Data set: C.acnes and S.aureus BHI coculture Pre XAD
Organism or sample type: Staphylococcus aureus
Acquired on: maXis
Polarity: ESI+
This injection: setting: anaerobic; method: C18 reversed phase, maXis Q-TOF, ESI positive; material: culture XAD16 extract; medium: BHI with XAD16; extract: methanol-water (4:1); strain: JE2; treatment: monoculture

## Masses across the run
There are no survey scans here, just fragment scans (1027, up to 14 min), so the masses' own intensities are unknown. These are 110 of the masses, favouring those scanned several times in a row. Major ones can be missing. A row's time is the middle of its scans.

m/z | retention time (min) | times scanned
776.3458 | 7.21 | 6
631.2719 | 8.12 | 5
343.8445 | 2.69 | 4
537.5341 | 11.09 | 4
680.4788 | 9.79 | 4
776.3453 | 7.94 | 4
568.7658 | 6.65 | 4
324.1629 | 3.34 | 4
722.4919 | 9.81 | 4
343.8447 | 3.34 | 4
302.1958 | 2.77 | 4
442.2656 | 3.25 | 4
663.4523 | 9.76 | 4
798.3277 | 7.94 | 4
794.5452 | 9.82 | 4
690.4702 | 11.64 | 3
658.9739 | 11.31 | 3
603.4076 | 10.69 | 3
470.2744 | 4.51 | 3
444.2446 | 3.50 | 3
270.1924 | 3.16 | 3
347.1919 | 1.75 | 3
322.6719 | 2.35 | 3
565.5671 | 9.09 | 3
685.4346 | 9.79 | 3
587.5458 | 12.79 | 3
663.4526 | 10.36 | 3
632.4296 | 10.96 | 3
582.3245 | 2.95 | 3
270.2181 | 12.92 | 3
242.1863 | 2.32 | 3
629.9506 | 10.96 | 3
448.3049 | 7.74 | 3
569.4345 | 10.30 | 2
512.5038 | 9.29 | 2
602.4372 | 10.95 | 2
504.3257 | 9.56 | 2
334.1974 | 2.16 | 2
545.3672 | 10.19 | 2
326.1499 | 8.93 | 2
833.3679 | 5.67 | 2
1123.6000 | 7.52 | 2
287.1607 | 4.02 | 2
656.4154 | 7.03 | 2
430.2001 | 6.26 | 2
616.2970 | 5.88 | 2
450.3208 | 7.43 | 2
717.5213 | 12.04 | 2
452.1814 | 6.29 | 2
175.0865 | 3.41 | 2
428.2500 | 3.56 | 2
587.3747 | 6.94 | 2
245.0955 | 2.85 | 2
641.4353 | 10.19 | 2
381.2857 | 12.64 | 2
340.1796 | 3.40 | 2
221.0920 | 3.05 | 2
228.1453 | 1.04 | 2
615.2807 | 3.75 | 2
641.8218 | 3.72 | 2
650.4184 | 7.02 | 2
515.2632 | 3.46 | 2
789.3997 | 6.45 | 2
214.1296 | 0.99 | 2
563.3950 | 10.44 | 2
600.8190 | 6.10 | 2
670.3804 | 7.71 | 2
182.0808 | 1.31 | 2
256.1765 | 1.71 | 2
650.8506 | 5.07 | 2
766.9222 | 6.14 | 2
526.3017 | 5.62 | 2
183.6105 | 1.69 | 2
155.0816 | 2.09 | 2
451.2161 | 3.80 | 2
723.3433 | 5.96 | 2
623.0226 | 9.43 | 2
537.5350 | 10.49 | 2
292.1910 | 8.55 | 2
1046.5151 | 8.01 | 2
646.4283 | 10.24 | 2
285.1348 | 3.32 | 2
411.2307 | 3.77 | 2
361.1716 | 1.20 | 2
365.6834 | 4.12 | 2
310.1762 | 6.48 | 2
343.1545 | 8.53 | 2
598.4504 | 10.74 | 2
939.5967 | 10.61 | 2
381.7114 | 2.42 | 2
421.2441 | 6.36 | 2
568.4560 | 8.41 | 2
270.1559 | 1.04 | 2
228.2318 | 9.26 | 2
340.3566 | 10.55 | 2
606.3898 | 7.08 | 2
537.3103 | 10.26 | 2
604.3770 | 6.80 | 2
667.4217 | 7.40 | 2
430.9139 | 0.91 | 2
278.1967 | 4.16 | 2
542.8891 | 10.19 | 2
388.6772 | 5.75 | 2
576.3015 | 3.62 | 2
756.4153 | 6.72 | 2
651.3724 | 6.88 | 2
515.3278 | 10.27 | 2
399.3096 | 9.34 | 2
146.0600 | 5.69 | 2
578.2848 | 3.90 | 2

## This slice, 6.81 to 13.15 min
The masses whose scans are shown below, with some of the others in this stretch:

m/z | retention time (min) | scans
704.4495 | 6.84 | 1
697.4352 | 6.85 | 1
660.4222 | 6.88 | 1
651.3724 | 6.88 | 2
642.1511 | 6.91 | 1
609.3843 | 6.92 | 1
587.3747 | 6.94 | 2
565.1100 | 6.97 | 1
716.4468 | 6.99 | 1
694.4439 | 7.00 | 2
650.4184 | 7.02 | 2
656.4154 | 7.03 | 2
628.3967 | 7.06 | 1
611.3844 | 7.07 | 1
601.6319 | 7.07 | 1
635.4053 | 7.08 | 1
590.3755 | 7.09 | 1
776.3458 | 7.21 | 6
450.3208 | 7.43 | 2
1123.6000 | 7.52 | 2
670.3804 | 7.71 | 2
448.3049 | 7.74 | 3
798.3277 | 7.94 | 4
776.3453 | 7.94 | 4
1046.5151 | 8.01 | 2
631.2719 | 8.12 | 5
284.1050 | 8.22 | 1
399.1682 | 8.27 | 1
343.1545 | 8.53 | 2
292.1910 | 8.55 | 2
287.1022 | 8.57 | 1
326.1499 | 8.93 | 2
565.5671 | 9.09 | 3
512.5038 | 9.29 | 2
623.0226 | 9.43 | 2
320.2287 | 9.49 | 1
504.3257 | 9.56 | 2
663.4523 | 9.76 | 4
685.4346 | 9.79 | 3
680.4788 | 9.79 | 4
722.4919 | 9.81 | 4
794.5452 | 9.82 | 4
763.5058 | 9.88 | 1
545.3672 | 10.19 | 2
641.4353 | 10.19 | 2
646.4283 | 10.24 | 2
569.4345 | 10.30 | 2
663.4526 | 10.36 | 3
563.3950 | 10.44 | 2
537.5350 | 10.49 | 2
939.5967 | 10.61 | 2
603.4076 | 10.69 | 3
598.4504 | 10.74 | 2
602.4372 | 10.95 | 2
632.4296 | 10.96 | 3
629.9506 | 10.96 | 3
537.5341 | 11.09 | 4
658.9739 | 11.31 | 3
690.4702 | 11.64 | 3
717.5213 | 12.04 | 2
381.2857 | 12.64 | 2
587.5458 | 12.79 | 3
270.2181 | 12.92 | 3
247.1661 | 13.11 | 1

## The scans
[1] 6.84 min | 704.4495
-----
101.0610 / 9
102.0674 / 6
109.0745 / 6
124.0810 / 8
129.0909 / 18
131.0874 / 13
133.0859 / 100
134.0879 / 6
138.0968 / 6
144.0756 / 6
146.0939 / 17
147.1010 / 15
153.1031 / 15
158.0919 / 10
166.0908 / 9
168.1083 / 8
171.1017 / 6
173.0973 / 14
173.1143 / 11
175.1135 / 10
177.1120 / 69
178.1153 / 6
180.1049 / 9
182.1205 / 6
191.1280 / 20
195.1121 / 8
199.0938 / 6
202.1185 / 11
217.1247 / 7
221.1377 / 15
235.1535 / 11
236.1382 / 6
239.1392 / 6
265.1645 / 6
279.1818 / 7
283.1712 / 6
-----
Fragments with one fitting formula: 158.0919 C6H12N3O2+, 153.1031 C8H13N2O+, 144.0756 C5H10N3O2+. Formula: undetermined. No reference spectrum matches.

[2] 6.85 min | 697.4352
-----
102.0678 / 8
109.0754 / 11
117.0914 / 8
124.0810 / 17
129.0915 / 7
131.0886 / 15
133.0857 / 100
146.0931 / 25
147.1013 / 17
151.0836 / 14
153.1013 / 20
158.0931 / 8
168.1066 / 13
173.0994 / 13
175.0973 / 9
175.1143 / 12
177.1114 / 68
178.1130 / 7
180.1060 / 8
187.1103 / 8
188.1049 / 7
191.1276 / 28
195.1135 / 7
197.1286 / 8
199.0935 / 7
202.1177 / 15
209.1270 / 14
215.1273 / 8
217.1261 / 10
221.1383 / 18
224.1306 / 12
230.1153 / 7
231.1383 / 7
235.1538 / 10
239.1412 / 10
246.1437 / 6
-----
Fragments with one fitting formula: 129.0915 C7H13O2+, 109.0754 C6H9N2+. Formula: undetermined. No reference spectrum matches.

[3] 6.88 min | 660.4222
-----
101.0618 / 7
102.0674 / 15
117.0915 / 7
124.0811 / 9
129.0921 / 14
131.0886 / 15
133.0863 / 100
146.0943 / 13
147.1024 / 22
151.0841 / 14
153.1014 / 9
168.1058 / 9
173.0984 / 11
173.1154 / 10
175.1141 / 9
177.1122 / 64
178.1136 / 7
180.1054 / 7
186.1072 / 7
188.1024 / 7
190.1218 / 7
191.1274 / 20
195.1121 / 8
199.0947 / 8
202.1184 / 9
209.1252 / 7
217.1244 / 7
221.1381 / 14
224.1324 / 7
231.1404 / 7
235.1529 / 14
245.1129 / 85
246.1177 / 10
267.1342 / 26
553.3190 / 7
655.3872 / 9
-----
Fragments with one fitting formula: 147.1024 C7H15O3+, 129.0921 C7H13O2+, 117.0915 C6H13O2+. Formula: undetermined. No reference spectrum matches.

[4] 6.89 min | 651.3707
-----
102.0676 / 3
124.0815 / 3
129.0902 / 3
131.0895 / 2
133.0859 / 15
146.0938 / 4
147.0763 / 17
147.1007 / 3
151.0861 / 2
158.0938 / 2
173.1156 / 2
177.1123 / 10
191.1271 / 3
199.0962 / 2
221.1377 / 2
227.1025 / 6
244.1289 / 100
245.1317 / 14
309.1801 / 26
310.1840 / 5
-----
Ion formula probably C31H51N6O9+. Another ion of the same compound would help confirm this.
Peaks: 244.1289 = C10H18N3O4+; 147.0763 = C5H11N2O3+

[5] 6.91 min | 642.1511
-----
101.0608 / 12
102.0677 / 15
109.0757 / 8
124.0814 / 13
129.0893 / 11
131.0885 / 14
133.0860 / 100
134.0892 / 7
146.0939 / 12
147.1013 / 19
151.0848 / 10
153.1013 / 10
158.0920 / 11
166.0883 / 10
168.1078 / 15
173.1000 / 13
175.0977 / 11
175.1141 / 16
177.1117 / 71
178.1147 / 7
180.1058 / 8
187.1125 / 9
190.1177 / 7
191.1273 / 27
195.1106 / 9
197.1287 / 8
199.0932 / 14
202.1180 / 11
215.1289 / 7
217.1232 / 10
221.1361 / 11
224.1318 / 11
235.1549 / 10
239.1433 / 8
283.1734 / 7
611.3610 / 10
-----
Fragments with one fitting formula: 109.0757 C6H9N2+, 101.0608 C5H9O2+. Formula: undetermined. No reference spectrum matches.

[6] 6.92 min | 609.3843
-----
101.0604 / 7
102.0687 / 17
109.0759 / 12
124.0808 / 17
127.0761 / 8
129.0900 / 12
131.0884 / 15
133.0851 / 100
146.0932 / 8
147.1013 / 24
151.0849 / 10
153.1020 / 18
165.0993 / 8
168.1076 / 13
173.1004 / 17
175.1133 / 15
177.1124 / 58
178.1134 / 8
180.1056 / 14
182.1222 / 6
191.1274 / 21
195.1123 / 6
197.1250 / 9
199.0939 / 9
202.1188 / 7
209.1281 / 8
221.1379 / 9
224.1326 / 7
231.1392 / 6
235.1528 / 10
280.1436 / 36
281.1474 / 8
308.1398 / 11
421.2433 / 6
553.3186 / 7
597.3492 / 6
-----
Fragments with one fitting formula: 127.0761 C7H11O2+, 109.0759 C6H9N2+, 101.0604 C5H9O2+. Formula: undetermined. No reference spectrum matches.

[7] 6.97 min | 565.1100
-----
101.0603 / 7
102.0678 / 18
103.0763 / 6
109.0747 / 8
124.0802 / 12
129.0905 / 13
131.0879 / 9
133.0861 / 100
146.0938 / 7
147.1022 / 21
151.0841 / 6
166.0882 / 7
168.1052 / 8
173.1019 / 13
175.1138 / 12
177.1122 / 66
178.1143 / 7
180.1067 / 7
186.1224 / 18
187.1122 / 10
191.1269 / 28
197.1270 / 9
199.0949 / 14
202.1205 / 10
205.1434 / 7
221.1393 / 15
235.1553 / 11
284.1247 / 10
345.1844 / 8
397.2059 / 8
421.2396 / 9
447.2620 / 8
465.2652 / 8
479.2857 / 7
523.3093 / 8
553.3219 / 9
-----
Fragments with one fitting formula: 147.1022 C7H15O3+, 103.0763 C5H11O2+, 101.0603 C5H9O2+. Formula: undetermined. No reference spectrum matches.

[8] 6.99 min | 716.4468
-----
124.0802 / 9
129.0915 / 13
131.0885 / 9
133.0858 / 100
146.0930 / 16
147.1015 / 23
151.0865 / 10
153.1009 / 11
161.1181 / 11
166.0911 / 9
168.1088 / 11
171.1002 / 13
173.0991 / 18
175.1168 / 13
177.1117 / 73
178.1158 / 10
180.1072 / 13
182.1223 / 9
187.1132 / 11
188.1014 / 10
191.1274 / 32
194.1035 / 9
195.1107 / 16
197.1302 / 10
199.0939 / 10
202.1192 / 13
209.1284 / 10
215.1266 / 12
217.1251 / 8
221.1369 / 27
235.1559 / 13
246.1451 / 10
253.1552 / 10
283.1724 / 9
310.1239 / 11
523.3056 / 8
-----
Fragments with one fitting formula: 161.1181 C8H17O3+, 129.0915 C7H13O2+. Formula: undetermined. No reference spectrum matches.

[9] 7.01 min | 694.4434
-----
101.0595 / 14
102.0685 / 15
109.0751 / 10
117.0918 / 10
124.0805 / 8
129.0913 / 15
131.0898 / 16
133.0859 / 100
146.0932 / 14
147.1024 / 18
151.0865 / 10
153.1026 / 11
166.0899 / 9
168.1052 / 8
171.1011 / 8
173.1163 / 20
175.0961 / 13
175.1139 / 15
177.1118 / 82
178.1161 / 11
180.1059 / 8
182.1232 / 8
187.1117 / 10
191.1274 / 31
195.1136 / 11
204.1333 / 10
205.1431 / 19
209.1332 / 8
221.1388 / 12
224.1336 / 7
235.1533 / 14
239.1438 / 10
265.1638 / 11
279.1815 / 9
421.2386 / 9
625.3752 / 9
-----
Fragments with one fitting formula: 147.1024 C7H15O3+, 117.0918 C6H13O2+. Formula: undetermined. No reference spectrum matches.

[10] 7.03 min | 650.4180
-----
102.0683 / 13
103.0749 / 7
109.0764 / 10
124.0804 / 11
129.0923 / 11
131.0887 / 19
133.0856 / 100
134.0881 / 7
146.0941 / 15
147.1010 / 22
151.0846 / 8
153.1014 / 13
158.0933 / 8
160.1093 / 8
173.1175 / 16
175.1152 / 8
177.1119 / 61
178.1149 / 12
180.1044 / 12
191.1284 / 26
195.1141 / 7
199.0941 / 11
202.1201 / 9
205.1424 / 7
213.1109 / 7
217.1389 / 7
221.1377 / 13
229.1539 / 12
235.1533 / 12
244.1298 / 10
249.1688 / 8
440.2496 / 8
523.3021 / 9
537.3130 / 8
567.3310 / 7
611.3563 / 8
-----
Fragments with one fitting formula: 109.0764 C6H9N2+. Formula: undetermined. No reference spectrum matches.

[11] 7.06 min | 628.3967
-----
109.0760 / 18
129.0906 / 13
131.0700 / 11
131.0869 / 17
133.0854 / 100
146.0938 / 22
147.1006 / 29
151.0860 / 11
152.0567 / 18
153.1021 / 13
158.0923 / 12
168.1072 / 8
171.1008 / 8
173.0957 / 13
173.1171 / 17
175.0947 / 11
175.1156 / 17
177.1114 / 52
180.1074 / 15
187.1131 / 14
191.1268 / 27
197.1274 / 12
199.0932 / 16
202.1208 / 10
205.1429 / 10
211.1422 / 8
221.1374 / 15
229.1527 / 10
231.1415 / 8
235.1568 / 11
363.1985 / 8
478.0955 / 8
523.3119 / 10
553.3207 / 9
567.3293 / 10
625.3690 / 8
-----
Fragments with one fitting formula: 109.0760 C6H9N2+. Formula: undetermined. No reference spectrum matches.

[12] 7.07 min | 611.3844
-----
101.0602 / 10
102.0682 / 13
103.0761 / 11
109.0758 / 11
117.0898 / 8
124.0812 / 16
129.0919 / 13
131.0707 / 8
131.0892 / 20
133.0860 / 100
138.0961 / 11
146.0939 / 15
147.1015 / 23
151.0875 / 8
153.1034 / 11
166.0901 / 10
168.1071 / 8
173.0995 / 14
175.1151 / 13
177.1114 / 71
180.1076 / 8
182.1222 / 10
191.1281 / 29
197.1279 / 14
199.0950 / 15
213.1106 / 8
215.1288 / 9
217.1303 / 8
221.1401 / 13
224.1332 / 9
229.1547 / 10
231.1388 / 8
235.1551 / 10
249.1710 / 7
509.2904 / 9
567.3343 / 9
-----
Fragments with one fitting formula: 153.1034 C8H13N2O+, 131.0707 C6H11O3+, 129.0919 C7H13O2+, 109.0758 C6H9N2+, 103.0761 C5H11O2+, 101.0602 C5H9O2+. Formula: undetermined. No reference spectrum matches.

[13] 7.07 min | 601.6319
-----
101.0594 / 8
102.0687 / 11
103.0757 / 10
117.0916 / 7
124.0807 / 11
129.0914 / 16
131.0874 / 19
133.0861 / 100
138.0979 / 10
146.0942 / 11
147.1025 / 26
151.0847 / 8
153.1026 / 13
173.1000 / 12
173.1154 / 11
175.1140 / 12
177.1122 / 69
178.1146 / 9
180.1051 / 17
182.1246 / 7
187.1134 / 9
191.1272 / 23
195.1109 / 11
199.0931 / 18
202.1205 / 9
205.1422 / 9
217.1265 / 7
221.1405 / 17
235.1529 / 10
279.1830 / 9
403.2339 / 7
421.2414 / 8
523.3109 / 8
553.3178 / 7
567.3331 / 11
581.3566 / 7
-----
Fragments with one fitting formula: 147.1025 C7H15O3+, 117.0916 C6H13O2+. Formula: undetermined. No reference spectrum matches.

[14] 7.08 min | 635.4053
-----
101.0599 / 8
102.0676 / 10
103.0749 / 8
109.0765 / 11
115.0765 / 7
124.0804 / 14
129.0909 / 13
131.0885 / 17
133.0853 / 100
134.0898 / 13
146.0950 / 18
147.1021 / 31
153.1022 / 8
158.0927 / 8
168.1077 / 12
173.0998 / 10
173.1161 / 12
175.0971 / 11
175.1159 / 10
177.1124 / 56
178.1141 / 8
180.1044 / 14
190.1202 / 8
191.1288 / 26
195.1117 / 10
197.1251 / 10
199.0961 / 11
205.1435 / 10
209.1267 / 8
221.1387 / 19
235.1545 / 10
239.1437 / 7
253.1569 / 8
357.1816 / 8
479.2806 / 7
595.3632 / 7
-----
Fragments with one fitting formula: 147.1021 C7H15O3+, 115.0765 C6H11O2+, 109.0765 C6H9N2+. Formula: undetermined. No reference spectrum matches.

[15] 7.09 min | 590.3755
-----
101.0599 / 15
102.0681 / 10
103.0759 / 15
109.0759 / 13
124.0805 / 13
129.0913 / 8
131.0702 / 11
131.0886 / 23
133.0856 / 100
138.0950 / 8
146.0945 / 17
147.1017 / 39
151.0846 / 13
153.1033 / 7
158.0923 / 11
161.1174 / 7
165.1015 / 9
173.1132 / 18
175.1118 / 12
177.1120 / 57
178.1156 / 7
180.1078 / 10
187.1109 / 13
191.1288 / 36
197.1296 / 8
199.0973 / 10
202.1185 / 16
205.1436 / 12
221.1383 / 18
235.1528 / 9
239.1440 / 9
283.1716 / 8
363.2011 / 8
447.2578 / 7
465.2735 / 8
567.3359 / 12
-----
Fragments with one fitting formula: 153.1033 C8H13N2O+, 109.0759 C6H9N2+, 103.0759 C5H11O2+. Formula: undetermined. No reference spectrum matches.

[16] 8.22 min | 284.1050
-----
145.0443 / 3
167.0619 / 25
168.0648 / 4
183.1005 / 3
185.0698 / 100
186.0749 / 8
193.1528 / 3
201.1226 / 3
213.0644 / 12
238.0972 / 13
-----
Ion C15H14N3O3+, likely [M+H]+ of C15H13N3O3; structure open. Likely class: Indoles and derivatives.
Peaks: 238.0972 = C14H12N3O+ (loss of CH2O2); 213.0644 = C12H9N2O2+ (loss of C3H5NO); 185.0698 = C11H9N2O+ (loss of C4H5NO2)
Chance of each structure for C15H13N3O3 [M+H]+: 2-(9H-pyrido[3,4-b]indole-3-carbonylamino)propanoic acid, CC(NC(=O)c1cc2c(cn1)[nH]c1ccccc12)C(=O)O, p=0.51; CC(NC(=O)c1nccc2c1[nH]c1ccccc12)C(=O)O (in silico), p=0.08; not listed, p=0.41

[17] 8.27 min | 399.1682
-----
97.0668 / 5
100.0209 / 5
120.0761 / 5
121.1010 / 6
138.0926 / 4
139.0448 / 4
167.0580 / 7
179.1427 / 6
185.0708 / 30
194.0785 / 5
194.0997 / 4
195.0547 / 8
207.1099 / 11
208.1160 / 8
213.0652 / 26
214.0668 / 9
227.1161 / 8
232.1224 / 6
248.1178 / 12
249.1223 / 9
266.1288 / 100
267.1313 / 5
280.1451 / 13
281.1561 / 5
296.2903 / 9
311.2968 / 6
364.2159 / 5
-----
Ion C20H23N4O5+, likely [M+H]+ of C20H22N4O5; structure open. Likely class: Carboxylic acids and derivatives.
Peaks: 280.1451 = C17H18N3O+ (loss of C3H5NO4); 266.1288 = C16H16N3O+ (loss of C4H7NO4); 249.1223 = C13H17N2O3+ (loss of C7H6N2O2); 248.1178 = C16H14N3+ (loss of C4H9NO5); 213.0652 = C12H9N2O2+ (loss of C8H14N2O3); 195.0547 = C12H7N2O+; 194.0785 = C5H12N3O5+; 185.0708 = C11H9N2O+; 179.1427 = C12H19O+; 121.1010 = C9H13+; 120.0761 = C3H10N3O2+
Chance of each structure for C20H22N4O5 [M+H]+: CC(C)C(NC(=O)c1cc2c(cn1)[nH]c1ccccc12)C(=O)NC(CO)C(=O)O (in silico), p=0.22; not listed, p=0.78

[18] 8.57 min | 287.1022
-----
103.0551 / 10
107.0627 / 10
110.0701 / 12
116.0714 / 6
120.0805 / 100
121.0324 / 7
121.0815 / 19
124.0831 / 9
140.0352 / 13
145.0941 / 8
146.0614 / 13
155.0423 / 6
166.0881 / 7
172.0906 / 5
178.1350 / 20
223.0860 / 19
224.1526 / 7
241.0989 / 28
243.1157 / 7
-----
Ion C15H15N2O4+, likely [M+H]+ of C15H14N2O4; structure open. Likely class: Carboxylic acids and derivatives.
Peaks: 241.0989 = C14H13N2O2+ (loss of CH2O2); 223.0860 = C14H11N2O+ (loss of CH2O2 + H2O); 140.0352 = C6H6NO3+ (loss of C9H9NO); 120.0805 = C8H10N+ (loss of C7H5NO4); 116.0714 = C5H10NO2+ (loss of C10H5NO2); 103.0551 = C8H7+ (loss of C7H8N2O4)

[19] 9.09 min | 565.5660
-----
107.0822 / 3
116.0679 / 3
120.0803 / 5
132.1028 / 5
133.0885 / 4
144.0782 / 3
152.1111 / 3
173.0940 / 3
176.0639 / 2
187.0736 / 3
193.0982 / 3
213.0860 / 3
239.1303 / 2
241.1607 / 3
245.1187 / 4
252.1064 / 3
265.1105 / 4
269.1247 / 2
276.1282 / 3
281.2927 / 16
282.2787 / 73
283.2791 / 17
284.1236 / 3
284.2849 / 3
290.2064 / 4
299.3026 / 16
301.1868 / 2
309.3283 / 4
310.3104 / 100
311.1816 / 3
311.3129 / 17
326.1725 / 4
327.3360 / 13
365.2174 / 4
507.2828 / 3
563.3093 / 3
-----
Ion C36H73N2O2+, likely [M+H]+ of C36H72N2O2; structure open. Likely class: Fatty Acyls.
Peaks: 327.3360 = C20H43N2O+; 310.3104 = C20H40NO+; 282.2787 = C18H36NO+; 132.1028 = C6H14NO2+; 120.0803 = C8H10N+
Chance of each structure for C36H72N2O2 [M+H]+: N-[2-(hexadecanoylamino)ethyl]octadecanamide, CCCCCCCCCCCCCCCCCC(=O)NCCNC(=O)CCCCCCCCCCCCCCC, p=0.63; not listed, p=0.37

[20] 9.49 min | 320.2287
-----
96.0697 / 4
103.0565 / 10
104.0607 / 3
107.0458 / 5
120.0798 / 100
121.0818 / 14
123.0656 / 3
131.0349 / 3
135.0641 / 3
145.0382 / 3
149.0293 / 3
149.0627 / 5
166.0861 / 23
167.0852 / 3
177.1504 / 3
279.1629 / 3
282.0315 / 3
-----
Formula: undetermined. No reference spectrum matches.

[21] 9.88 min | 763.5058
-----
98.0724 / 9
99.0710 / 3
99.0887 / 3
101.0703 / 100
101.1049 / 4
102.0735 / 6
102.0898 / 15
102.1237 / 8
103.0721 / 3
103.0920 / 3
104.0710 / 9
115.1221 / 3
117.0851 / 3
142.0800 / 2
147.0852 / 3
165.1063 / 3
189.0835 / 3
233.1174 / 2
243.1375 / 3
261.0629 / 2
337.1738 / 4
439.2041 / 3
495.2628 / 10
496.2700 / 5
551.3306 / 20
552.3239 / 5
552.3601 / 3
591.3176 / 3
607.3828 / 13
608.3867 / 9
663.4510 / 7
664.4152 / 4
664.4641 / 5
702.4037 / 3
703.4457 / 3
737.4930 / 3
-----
Fragments with one fitting formula: 104.0710 C4H10NO2+, 101.0703 C4H9N2O+. Formula: undetermined. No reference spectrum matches.

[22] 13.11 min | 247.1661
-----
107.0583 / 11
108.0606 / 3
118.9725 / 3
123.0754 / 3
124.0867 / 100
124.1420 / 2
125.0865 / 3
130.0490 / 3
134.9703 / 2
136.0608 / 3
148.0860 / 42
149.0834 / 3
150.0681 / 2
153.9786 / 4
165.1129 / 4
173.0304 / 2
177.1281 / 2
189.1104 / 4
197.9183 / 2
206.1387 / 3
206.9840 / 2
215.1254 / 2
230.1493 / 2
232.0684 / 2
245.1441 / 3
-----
Ion formula C12H19N6+; adduct and structure open. Another ion of the same compound would help confirm this.
Peaks: 148.0860 = C8H10N3+ (loss of C4H9N3); 124.0867 = C6H10N3+ (loss of C6H9N3)

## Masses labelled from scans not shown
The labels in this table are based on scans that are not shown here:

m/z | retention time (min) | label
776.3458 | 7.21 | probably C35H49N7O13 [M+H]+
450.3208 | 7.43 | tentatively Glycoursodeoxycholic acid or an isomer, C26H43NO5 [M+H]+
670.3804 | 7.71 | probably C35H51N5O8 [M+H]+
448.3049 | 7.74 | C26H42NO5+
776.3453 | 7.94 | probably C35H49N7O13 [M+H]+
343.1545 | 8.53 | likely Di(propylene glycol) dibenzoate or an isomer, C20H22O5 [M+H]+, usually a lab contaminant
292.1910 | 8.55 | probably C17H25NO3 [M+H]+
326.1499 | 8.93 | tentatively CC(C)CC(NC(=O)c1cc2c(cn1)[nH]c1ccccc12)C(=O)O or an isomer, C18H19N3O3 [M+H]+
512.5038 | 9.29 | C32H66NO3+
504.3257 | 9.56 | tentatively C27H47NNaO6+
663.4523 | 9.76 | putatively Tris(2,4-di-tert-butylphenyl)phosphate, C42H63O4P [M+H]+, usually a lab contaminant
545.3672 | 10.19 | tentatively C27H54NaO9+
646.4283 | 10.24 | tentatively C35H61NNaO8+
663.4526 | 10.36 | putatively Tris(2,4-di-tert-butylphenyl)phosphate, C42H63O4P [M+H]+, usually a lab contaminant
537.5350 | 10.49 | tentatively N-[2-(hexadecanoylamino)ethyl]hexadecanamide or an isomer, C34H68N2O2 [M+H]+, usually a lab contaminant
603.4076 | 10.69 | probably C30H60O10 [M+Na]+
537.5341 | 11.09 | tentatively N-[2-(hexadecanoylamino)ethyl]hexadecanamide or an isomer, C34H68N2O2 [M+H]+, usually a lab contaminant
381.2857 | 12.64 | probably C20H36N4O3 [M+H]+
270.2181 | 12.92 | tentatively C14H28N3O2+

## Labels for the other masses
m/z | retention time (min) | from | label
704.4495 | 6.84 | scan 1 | unknown
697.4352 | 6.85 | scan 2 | unknown
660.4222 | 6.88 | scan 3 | unknown
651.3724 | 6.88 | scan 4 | tentatively C31H51N6O9+
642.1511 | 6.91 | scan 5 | unknown
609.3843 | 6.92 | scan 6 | unknown
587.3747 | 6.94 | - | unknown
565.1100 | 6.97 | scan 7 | unknown
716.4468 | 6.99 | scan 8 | unknown
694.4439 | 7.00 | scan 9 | unknown
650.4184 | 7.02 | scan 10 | unknown
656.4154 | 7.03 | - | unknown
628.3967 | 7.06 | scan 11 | unknown
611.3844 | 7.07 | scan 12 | unknown
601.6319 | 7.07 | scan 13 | unknown
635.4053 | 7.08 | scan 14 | unknown
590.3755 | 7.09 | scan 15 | unknown
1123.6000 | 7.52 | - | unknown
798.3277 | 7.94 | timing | probably [M+Na]+ of the molecule that gives 776.3453 (C35H49N7O13)
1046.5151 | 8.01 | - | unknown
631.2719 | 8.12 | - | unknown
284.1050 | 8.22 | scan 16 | probably C15H13N3O3 [M+H]+
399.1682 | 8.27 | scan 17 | probably C20H22N4O5 [M+H]+
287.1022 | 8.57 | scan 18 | probably C15H14N2O4 [M+H]+
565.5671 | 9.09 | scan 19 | probably C36H72N2O2 [M+H]+
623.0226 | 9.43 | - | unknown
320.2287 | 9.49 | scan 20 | unknown
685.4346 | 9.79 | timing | probably [M+Na]+ of the molecule that gives 663.4523 (putatively Tris(2,4-di-tert-butylphenyl)phosphate), usually a lab contaminant
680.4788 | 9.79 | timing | probably [M+NH4]+ of the molecule that gives 663.4523 (putatively Tris(2,4-di-tert-butylphenyl)phosphate), usually a lab contaminant
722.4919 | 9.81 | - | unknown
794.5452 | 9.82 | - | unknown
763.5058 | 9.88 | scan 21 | unknown
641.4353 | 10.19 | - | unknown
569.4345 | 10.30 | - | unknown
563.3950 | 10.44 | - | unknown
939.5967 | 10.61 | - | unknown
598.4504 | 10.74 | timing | probably [M+NH4]+ of the molecule that gives 603.4076 (C30H60O10)
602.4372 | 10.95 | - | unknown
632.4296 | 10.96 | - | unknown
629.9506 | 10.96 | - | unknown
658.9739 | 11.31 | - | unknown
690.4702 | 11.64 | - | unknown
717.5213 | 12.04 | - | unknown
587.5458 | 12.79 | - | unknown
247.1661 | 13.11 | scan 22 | probably C12H19N6+

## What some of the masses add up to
- At 7.94 min, 2 masses probably come from one molecule, C35H49N7O13: 776.3453 [M+H]+ and 798.3277 [M+Na]+.
- At 9.76 min, 3 masses probably come from one molecule, putatively Tris(2,4-di-tert-butylphenyl)phosphate (C42H63O4P), usually a lab contaminant: 663.4523 [M+H]+, 685.4346 [M+Na]+ and 680.4788 [M+NH4]+.
- At 10.69 min, 2 masses probably come from one molecule, C30H60O10: 603.4076 [M+Na]+ and 598.4504 [M+NH4]+.